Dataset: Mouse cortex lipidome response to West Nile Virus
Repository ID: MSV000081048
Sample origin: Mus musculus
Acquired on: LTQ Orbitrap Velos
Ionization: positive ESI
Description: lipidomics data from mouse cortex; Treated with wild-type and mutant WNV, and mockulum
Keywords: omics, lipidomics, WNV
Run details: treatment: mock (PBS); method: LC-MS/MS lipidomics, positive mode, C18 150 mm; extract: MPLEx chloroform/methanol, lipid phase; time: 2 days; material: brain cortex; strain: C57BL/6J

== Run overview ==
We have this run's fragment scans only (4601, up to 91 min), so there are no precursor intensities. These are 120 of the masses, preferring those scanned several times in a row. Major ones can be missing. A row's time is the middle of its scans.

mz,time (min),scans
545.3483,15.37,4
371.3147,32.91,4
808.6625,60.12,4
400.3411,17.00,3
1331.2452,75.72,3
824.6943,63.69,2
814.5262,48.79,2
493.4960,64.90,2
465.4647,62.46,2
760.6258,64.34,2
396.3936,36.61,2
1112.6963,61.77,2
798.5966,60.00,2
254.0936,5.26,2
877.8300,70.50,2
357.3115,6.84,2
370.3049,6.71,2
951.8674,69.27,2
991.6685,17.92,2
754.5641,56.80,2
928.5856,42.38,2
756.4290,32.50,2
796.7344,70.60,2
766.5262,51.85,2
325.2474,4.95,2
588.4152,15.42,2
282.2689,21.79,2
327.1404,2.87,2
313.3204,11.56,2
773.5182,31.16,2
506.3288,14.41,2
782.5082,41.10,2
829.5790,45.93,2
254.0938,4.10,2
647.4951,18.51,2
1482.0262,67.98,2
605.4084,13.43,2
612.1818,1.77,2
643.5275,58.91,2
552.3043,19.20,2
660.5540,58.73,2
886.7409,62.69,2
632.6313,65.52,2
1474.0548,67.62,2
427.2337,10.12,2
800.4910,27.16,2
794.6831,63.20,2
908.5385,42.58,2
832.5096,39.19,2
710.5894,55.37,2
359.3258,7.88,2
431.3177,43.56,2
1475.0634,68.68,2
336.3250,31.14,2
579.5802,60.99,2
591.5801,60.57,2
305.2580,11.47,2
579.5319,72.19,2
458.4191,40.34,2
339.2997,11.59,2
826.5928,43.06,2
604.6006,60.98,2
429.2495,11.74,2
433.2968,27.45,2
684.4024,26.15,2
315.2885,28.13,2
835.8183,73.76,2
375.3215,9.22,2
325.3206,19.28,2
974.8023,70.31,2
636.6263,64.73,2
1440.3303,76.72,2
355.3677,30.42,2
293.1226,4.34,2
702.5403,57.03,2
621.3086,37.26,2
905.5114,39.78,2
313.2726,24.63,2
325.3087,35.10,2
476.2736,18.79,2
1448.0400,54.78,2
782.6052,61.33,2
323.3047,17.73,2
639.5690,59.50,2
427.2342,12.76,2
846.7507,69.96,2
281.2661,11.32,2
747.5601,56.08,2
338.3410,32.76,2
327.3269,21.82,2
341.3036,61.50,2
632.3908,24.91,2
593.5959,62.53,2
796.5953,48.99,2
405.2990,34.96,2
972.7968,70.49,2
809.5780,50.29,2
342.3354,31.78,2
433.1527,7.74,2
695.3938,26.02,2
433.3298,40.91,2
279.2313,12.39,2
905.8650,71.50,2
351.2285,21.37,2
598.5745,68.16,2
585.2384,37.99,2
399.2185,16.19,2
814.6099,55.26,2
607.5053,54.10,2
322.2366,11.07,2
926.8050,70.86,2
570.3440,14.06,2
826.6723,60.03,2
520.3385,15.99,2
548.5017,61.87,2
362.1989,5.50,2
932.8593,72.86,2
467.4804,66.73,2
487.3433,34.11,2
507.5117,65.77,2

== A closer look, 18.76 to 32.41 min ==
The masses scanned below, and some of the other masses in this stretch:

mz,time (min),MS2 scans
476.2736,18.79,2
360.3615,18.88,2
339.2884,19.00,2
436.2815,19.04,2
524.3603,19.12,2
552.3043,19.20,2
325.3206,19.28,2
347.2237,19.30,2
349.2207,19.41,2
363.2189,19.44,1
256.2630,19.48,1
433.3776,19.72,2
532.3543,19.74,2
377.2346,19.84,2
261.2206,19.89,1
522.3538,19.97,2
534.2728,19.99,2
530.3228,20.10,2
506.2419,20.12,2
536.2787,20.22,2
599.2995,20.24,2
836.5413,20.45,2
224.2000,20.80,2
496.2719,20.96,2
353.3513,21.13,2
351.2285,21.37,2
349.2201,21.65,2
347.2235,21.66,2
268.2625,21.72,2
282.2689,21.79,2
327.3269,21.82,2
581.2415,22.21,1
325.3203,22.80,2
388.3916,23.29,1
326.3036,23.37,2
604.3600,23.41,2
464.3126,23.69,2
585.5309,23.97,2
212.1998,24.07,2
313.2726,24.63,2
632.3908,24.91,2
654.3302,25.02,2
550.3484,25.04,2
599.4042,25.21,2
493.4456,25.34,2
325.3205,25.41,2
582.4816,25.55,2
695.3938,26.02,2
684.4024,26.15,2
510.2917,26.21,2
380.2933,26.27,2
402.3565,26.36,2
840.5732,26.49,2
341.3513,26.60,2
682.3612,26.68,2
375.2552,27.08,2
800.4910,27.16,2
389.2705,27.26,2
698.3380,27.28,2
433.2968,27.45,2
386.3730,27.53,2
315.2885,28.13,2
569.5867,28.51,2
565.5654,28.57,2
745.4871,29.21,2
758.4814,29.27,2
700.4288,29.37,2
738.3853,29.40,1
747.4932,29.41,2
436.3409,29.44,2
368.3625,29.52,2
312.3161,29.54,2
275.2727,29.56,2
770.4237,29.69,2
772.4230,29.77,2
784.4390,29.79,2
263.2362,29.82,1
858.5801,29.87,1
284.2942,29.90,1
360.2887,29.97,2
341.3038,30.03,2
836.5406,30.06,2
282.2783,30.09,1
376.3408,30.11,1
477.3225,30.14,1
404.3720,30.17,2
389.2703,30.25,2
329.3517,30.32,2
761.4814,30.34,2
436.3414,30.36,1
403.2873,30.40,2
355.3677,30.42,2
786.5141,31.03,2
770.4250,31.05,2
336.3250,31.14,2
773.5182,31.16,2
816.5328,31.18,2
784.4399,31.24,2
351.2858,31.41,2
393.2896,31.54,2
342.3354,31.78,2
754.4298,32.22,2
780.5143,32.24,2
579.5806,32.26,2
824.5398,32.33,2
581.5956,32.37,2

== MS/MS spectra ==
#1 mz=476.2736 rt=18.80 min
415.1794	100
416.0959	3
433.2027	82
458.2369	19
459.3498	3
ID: Ion formula C21H44NNaO7P+; adduct and structure open. This scan alone may not settle the call. Much of the strong signal is not assigned to this ion.

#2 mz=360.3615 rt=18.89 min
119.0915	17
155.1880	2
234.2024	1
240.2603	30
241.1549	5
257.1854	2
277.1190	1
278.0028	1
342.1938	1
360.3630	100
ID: Ion formula C25H46N+; adduct and structure open. This scan alone may not settle the call.

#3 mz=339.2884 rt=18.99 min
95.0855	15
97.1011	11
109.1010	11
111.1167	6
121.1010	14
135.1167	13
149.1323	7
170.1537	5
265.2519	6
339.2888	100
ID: C21H39O3+; most likely C21H40O4 as [M+H-H2O]+. No structure assigned. Confidence 0.84.
Assigned peaks:
  m/z 95.0855 C7H11+
  m/z 97.1011 C7H13+
  m/z 109.1010 C8H13+
  m/z 111.1167 C8H15+
  m/z 121.1010 C9H13+
  m/z 135.1167 C10H15+
  m/z 149.1323 C11H17+
  m/z 265.2519 C18H33O+ (C3H6O2 lost)
  m/z 339.2888 C21H39O3+ precursor

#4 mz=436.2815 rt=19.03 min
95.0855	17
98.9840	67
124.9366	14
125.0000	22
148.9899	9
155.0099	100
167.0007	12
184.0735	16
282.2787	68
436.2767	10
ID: Tentatively the lipid LPE O-16:2 (C21H42NO6P, [M+H]+). Confidence 0.65.
Assigned peaks:
  m/z 95.0855 C7H11+
  m/z 98.9840 H4O4P+
  m/z 125.0000 C2H6O4P+
  m/z 155.0099 C3H8O5P+
  m/z 184.0735 C5H15NO4P+
  m/z 282.2787 C18H36NO+
  m/z 436.2767 C21H43NO6P+ precursor

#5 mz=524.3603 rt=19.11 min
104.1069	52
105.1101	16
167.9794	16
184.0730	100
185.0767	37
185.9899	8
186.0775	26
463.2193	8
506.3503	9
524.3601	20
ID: Best ion formula, uncertain: C26H53NO7P+. What was isolated is the M+2 isotope of that ion. Confidence 0.80.

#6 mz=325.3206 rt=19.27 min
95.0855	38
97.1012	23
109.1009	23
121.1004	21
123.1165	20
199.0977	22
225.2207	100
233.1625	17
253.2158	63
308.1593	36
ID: Best ion formula, uncertain: C20H41N2O+. This scan alone may not settle the call. Confidence 0.77.
Assigned peaks:
  m/z 95.0855 C7H11+
  m/z 97.1012 C7H13+
  m/z 109.1009 C8H13+
  m/z 121.1004 C9H13+
  m/z 123.1165 C9H15+
  m/z 225.2207 C15H29O+

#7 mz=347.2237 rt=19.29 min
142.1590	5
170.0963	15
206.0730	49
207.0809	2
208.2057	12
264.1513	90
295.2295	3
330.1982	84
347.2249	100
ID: Best ion formula, uncertain: C21H32ClN2+. Confidence 0.66.
Assigned peaks:
  m/z 142.1590 C9H20N+
  m/z 170.0963 C12H12N+
  m/z 206.0730 C12H13ClN+
  m/z 208.2057 C14H26N+
  m/z 264.1513 C16H23ClN+ (C5H9N lost)
  m/z 330.1982 C21H29ClN+ (NH3 lost)
  m/z 347.2249 C21H32ClN2+ precursor

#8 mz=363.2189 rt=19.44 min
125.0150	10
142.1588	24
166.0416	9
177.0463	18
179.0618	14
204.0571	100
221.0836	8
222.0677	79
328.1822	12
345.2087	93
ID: C21H32ClN2O+; most likely C21H31ClN2O as [M+H]+. No structure assigned. Confidence 0.76.
Assigned peaks:
  m/z 125.0150 C7H6Cl+
  m/z 142.1588 C9H20N+
  m/z 166.0416 C9H9ClN+
  m/z 177.0463 C11H10Cl+
  m/z 179.0618 C11H12Cl+
  m/z 204.0571 C12H11ClN+
  m/z 221.0836 C12H14ClN2+
  m/z 222.0677 C12H13ClNO+
  m/z 328.1822 C21H27ClN+ (H2O + NH3 lost)
  m/z 345.2087 C21H30ClN2+ (H2O lost)

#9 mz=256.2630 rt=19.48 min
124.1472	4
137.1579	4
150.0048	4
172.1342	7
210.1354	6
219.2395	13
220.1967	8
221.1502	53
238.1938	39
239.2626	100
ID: Best ion formula, uncertain: C16H34NO+. This scan alone may not settle the call.

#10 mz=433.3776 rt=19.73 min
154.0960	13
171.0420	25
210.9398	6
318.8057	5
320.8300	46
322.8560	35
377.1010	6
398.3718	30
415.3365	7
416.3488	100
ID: Best ion formula, uncertain: C27H49N2O2+. This scan alone may not settle the call. Much of the strong signal is not assigned to this ion.

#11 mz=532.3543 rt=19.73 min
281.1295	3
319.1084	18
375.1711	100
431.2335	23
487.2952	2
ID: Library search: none. Tentative formulas, best first: C31H51NO4P+ 0.10.

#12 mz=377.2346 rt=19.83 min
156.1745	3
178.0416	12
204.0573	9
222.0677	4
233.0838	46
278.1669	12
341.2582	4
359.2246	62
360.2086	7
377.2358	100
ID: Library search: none. Tentative formulas, best first: C22H34ClN2O+ 0.29. Neutral losses: NH3 to 360.2086, H2O to 359.2246.

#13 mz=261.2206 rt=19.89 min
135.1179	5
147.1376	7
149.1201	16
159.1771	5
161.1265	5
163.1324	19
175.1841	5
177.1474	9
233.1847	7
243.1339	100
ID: Ion formula C18H29O+; adduct and structure open. This scan alone may not settle the call. Much of the strong signal is not assigned to this ion.

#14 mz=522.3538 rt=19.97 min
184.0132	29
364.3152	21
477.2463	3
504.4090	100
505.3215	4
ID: Ion formula C26H53NO7P+; adduct and structure open. This scan alone may not settle the call. Much of the strong signal is not assigned to this ion.

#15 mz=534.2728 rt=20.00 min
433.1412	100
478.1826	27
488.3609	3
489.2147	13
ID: Best ion formula, uncertain: C34H36N3O3+. This scan alone may not settle the call.

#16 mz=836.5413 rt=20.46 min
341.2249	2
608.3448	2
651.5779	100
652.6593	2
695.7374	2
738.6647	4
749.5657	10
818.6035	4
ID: Ion formula C46H79NO10P+; adduct and structure open. This scan alone may not settle the call.

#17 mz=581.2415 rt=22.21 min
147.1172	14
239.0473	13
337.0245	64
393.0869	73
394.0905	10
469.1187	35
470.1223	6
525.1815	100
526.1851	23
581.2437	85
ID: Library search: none. No confident formula. Neutral losses: C4H8 to 525.1815. Small ions: 147.1172 C11H15+.

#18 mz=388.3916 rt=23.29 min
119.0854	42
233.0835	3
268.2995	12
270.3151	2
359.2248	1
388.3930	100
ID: C27H50N+; most likely C27H50N as [M]+. No structure assigned. Confidence 0.83. Likely class: Benzene and substituted derivatives.
Assigned peaks:
  m/z 119.0854 C9H11+
  m/z 268.2995 C18H38N+
  m/z 270.3151 C18H40N+
  m/z 388.3930 C27H50N+ precursor

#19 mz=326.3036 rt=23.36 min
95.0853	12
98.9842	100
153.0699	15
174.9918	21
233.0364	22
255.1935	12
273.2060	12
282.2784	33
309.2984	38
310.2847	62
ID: Best ion formula, uncertain: C20H40NO2+. Much of the strong signal is not assigned to this ion.

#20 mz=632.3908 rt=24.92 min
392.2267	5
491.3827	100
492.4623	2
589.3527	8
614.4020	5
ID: Ion formula C32H59NO9P+; adduct and structure open. This scan alone may not settle the call.

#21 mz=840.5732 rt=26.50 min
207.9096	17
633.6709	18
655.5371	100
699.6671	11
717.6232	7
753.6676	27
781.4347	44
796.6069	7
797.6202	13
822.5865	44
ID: Best ion formula, uncertain: C46H83NO10P+. This scan alone may not settle the call. Much of the strong signal is not assigned to this ion.

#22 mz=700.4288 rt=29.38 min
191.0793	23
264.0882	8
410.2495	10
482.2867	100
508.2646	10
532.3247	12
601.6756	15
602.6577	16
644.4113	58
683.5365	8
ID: Best ion formula, uncertain: C42H58N3O6+. Another ion of the same compound would help confirm this.

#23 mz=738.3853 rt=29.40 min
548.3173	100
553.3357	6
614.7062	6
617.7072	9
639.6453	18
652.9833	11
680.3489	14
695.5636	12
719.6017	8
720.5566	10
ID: Tentatively Antioxidant TH-1790, Cc1cc(C(C)(C)C)c(O)c(C)c1Cn1c(=O)n(Cc2c(C)cc(C(C)(C)C)c(O)c2C)c(=O)n(Cc2c(C)cc(C(C)(C)C)c(O)c2C)c1=O (C42H57N3O6, [M+K]+). Another ion of the same compound would help confirm this. Confidence 0.57.
Assigned peaks:
  m/z 548.3173 C37H42NO3+
  m/z 680.3489 C41H53KO6+•

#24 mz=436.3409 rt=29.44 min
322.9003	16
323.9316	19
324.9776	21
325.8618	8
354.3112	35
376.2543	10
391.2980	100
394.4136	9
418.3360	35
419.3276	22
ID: Best ion formula, uncertain: C26H46NO4+. Much of the strong signal is not assigned to this ion.

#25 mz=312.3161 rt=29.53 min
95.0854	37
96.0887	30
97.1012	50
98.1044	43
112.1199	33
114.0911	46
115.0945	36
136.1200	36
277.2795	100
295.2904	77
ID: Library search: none. No confident formula. Neutral losses: NH3 to 295.2904, H2O + NH3 to 277.2795. Small ions: 97.1012 C7H13+, 95.0854 C7H11+.

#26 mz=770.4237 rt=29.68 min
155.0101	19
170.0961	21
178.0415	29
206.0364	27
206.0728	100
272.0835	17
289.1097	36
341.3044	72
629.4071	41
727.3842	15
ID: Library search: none. No confident formula. Neutral losses: C2H8NO4P to 629.4071. Small ions: 170.0961 C12H12N+.

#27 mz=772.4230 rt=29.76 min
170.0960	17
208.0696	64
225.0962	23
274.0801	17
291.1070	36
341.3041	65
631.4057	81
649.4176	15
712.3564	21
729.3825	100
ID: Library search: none. No confident formula. Neutral losses: C2H8NO4P to 631.4057. Small ions: 170.0960 C12H12N+.

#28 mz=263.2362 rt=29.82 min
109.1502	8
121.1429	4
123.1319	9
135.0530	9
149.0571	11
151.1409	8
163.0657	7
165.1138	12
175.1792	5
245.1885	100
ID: Ion formula C18H31O+; adduct and structure open. This scan alone may not settle the call. Much of the strong signal is not assigned to this ion.

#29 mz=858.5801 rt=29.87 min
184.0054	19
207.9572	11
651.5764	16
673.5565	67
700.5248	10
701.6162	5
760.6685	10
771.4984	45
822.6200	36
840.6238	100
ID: Best ion formula, uncertain: C46H85NO11P+. This scan alone may not settle the call.

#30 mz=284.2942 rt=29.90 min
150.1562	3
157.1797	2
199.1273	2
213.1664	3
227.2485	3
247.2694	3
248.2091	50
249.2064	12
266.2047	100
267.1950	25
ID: Best ion formula, uncertain: C18H38NO+. Much of the strong signal is not assigned to this ion.

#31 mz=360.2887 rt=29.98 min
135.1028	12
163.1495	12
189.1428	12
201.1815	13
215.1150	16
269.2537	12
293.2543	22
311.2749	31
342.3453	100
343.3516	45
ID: Ion formula C23H38NO2+; adduct and structure open. This scan alone may not settle the call. Much of the strong signal is not assigned to this ion.

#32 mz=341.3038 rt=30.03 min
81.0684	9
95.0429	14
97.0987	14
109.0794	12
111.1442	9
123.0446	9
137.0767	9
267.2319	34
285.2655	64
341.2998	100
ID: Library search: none. No confident formula. Small ions: 123.0446 C7H7O2+.

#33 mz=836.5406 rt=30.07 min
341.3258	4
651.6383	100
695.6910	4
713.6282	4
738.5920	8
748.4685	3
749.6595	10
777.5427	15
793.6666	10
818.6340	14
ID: Ion formula C46H79NO10P+; adduct and structure open. This scan alone may not settle the call. Much of the strong signal is not assigned to this ion.

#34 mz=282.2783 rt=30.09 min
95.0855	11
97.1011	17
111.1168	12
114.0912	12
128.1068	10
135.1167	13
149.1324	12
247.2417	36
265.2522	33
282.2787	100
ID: Tentatively the lipid FA 18:1 amide (C18H35NO, [M+H]+). Confidence 0.53.
Assigned peaks:
  m/z 95.0855 C7H11+
  m/z 97.1011 C7H13+
  m/z 111.1168 C8H15+
  m/z 114.0912 C6H12NO+
  m/z 128.1068 C7H14NO+
  m/z 135.1167 C10H15+
  m/z 149.1324 C11H17+
  m/z 247.2417 C18H31+ (H2O + NH3 lost)
  m/z 265.2522 C18H33O+ (NH3 lost)
  m/z 282.2787 C18H36NO+ precursor

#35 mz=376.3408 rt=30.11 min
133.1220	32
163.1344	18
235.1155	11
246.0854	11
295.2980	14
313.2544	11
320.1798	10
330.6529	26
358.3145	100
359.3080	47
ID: Best ion formula, uncertain: C21H46NO4+.

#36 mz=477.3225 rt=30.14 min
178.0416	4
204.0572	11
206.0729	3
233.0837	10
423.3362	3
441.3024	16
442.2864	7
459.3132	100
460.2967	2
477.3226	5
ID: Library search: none. Tentative formulas, best first: C28H46ClN2O2+ 0.63. Top candidate: [M+H]+ of C28H45ClN2O2. Assuming C28H46ClN2O2+: fragments: 459.3132 C28H44ClN2O+, 442.2864 C28H41ClNO+, 441.3024 C28H42ClN2+, 233.0837 C13H14ClN2+, 204.0572 C12H11ClN+, 178.0416 C10H9ClN+. Neutral losses: H2O to 459.3132, 2 H2O to 441.3024.

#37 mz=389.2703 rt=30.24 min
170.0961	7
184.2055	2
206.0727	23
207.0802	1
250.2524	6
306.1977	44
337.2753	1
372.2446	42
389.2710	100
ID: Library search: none. Tentative formulas, best first: C24H38ClN2+ 0.47. Neutral losses: NH3 to 372.2446. Small ions: 170.0961 C12H12N+.

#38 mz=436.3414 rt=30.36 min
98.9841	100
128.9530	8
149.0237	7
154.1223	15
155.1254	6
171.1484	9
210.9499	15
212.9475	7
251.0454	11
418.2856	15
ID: Best ion formula, uncertain: C26H46NO4+. This scan alone may not settle the call. Much of the strong signal is not assigned to this ion.

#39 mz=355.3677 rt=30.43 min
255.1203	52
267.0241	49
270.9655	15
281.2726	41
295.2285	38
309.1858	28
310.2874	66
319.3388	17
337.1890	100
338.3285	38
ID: Likely siloxane background ion. This scan alone may not settle the call. Confidence 0.93.

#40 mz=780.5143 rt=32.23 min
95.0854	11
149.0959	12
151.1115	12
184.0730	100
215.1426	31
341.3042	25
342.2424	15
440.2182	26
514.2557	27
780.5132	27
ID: Best ion formula, uncertain: C43H75NO9P+. Confidence 0.54.
Assigned peaks:
  m/z 95.0854 C7H11+
  m/z 149.0959 C10H13O+
  m/z 151.1115 C10H15O+
  m/z 184.0730 C5H15NO4P+
  m/z 215.1426 C15H19O+
  m/z 341.3042 C21H41O3+
  m/z 342.2424 C22H32NO2+
  m/z 440.2182 C22H35NO6P+
  m/z 514.2557 C25H41NO8P+
  m/z 780.5132 C43H75NO9P+ precursor

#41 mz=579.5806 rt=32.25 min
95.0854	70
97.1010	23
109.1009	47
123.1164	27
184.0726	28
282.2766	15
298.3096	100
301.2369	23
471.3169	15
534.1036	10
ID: Best ion formula, uncertain: C37H75N2O2+. Confidence 0.51.
Assigned peaks:
  m/z 95.0854 C7H11+
  m/z 97.1010 C7H13+
  m/z 109.1009 C8H13+
  m/z 123.1164 C9H15+
  m/z 298.3096 C19H40NO+

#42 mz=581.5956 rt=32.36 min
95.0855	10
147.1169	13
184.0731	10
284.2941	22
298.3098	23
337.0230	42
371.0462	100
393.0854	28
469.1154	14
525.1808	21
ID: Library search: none. No confident formula. Small ions: 147.1169 C11H15+, 95.0855 C7H11+.

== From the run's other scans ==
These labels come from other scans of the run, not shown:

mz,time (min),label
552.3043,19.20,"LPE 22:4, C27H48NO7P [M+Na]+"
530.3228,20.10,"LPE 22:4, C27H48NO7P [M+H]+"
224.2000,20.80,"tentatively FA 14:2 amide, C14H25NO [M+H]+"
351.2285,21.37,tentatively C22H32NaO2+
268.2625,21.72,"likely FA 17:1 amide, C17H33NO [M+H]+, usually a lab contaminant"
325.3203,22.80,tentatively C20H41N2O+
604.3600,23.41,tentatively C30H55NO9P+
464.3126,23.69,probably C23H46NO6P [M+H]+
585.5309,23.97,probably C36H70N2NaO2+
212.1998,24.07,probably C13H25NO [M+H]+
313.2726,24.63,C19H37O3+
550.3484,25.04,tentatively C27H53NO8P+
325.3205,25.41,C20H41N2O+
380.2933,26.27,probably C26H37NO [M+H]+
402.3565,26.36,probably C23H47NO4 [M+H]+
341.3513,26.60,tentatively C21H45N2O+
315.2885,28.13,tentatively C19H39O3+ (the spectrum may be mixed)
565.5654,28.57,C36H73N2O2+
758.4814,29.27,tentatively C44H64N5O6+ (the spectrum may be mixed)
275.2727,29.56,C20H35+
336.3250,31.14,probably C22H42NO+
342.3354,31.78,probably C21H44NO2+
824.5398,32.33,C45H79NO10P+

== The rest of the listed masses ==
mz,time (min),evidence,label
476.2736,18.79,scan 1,probably C21H44NNaO7P+ (the spectrum may be mixed)
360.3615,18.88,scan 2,probably C25H46N+
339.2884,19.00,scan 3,probably C21H40O4 [M+H-H2O]+
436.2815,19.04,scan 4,"tentatively LPE O-16:2, C21H42NO6P [M+H]+"
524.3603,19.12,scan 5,perhaps an isotope peak of C26H53NO7P+
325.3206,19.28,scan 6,tentatively C20H41N2O+
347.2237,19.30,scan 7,tentatively C21H32ClN2+
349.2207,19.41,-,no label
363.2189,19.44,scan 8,probably C21H31ClN2O [M+H]+
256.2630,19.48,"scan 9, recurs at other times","tentatively C16H34NO+ (perhaps background, or a peak's tail)"
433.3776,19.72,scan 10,tentatively C27H49N2O2+ (the spectrum may be mixed)
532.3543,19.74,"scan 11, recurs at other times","no label (perhaps background, or a peak's tail)"
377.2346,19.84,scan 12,no label
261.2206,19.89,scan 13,probably C18H29O+ (the spectrum may be mixed)
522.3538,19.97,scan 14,probably C26H53NO7P+ (the spectrum may be mixed)
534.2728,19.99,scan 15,tentatively C34H36N3O3+
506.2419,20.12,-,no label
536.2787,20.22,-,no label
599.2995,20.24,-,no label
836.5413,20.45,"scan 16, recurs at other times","probably C46H79NO10P+ (perhaps background, or a peak's tail)"
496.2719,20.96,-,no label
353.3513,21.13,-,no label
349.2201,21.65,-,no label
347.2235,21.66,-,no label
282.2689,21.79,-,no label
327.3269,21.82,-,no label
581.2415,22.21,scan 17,no label
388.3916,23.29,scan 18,probably C27H50N [M]+
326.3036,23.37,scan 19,tentatively C20H40NO2+ (the spectrum may be mixed)
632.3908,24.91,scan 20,probably C32H59NO9P+
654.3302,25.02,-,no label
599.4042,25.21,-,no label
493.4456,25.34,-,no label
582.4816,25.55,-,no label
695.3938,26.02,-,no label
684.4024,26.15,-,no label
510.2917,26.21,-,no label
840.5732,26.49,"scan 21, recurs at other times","tentatively C46H83NO10P+ (the spectrum may be mixed) (perhaps background, or a peak's tail)"
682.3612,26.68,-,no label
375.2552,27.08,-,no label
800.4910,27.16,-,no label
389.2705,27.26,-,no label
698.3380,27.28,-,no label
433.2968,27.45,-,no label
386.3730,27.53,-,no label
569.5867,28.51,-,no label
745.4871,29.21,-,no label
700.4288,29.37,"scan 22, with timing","probably [M+H]+ of the molecule that gives 738.3853 (tentatively Antioxidant TH-1790), usually a lab contaminant"
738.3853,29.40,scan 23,"tentatively Antioxidant TH-1790, C42H57N3O6 [M+K]+, usually a lab contaminant"
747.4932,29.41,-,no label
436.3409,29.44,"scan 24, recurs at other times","tentatively C26H46NO4+ (the spectrum may be mixed) (perhaps background, or a peak's tail)"
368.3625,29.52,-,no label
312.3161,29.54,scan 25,no label
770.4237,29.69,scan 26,no label
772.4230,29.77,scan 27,no label
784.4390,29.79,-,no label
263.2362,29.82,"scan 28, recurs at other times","probably C18H31O+ (the spectrum may be mixed) (perhaps background, or a peak's tail)"
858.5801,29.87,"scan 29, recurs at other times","tentatively C46H85NO11P+ (perhaps background, or a peak's tail)"
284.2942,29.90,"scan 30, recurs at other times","tentatively C18H38NO+ (the spectrum may be mixed) (perhaps background, or a peak's tail)"
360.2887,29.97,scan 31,probably C23H38NO2+ (the spectrum may be mixed)
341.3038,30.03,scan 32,no label
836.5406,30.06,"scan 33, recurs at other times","probably C46H79NO10P+ (the spectrum may be mixed) (perhaps background, or a peak's tail)"
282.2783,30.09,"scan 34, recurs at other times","tentatively FA 18:1 amide, C18H35NO [M+H]+, usually a lab contaminant (perhaps background, or a peak's tail)"
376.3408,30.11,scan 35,tentatively C21H46NO4+
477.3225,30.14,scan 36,no label
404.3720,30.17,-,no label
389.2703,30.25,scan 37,no label
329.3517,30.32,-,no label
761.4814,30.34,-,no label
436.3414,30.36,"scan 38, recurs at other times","tentatively C26H46NO4+ (the spectrum may be mixed) (perhaps background, or a peak's tail)"
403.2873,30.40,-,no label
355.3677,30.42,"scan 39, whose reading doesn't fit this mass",no label
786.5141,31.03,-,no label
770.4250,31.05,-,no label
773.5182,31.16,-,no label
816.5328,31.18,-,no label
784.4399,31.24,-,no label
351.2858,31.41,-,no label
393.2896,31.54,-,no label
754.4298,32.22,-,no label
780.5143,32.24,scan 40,tentatively C43H75NO9P+
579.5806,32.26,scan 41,tentatively C37H75N2O2+
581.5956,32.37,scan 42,no label

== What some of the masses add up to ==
- At 29.40 min, 2 masses probably come from one molecule, tentatively Antioxidant TH-1790 (C42H57N3O6), usually a lab contaminant: 738.3853 [M+K]+ and 700.4288 [M+H]+.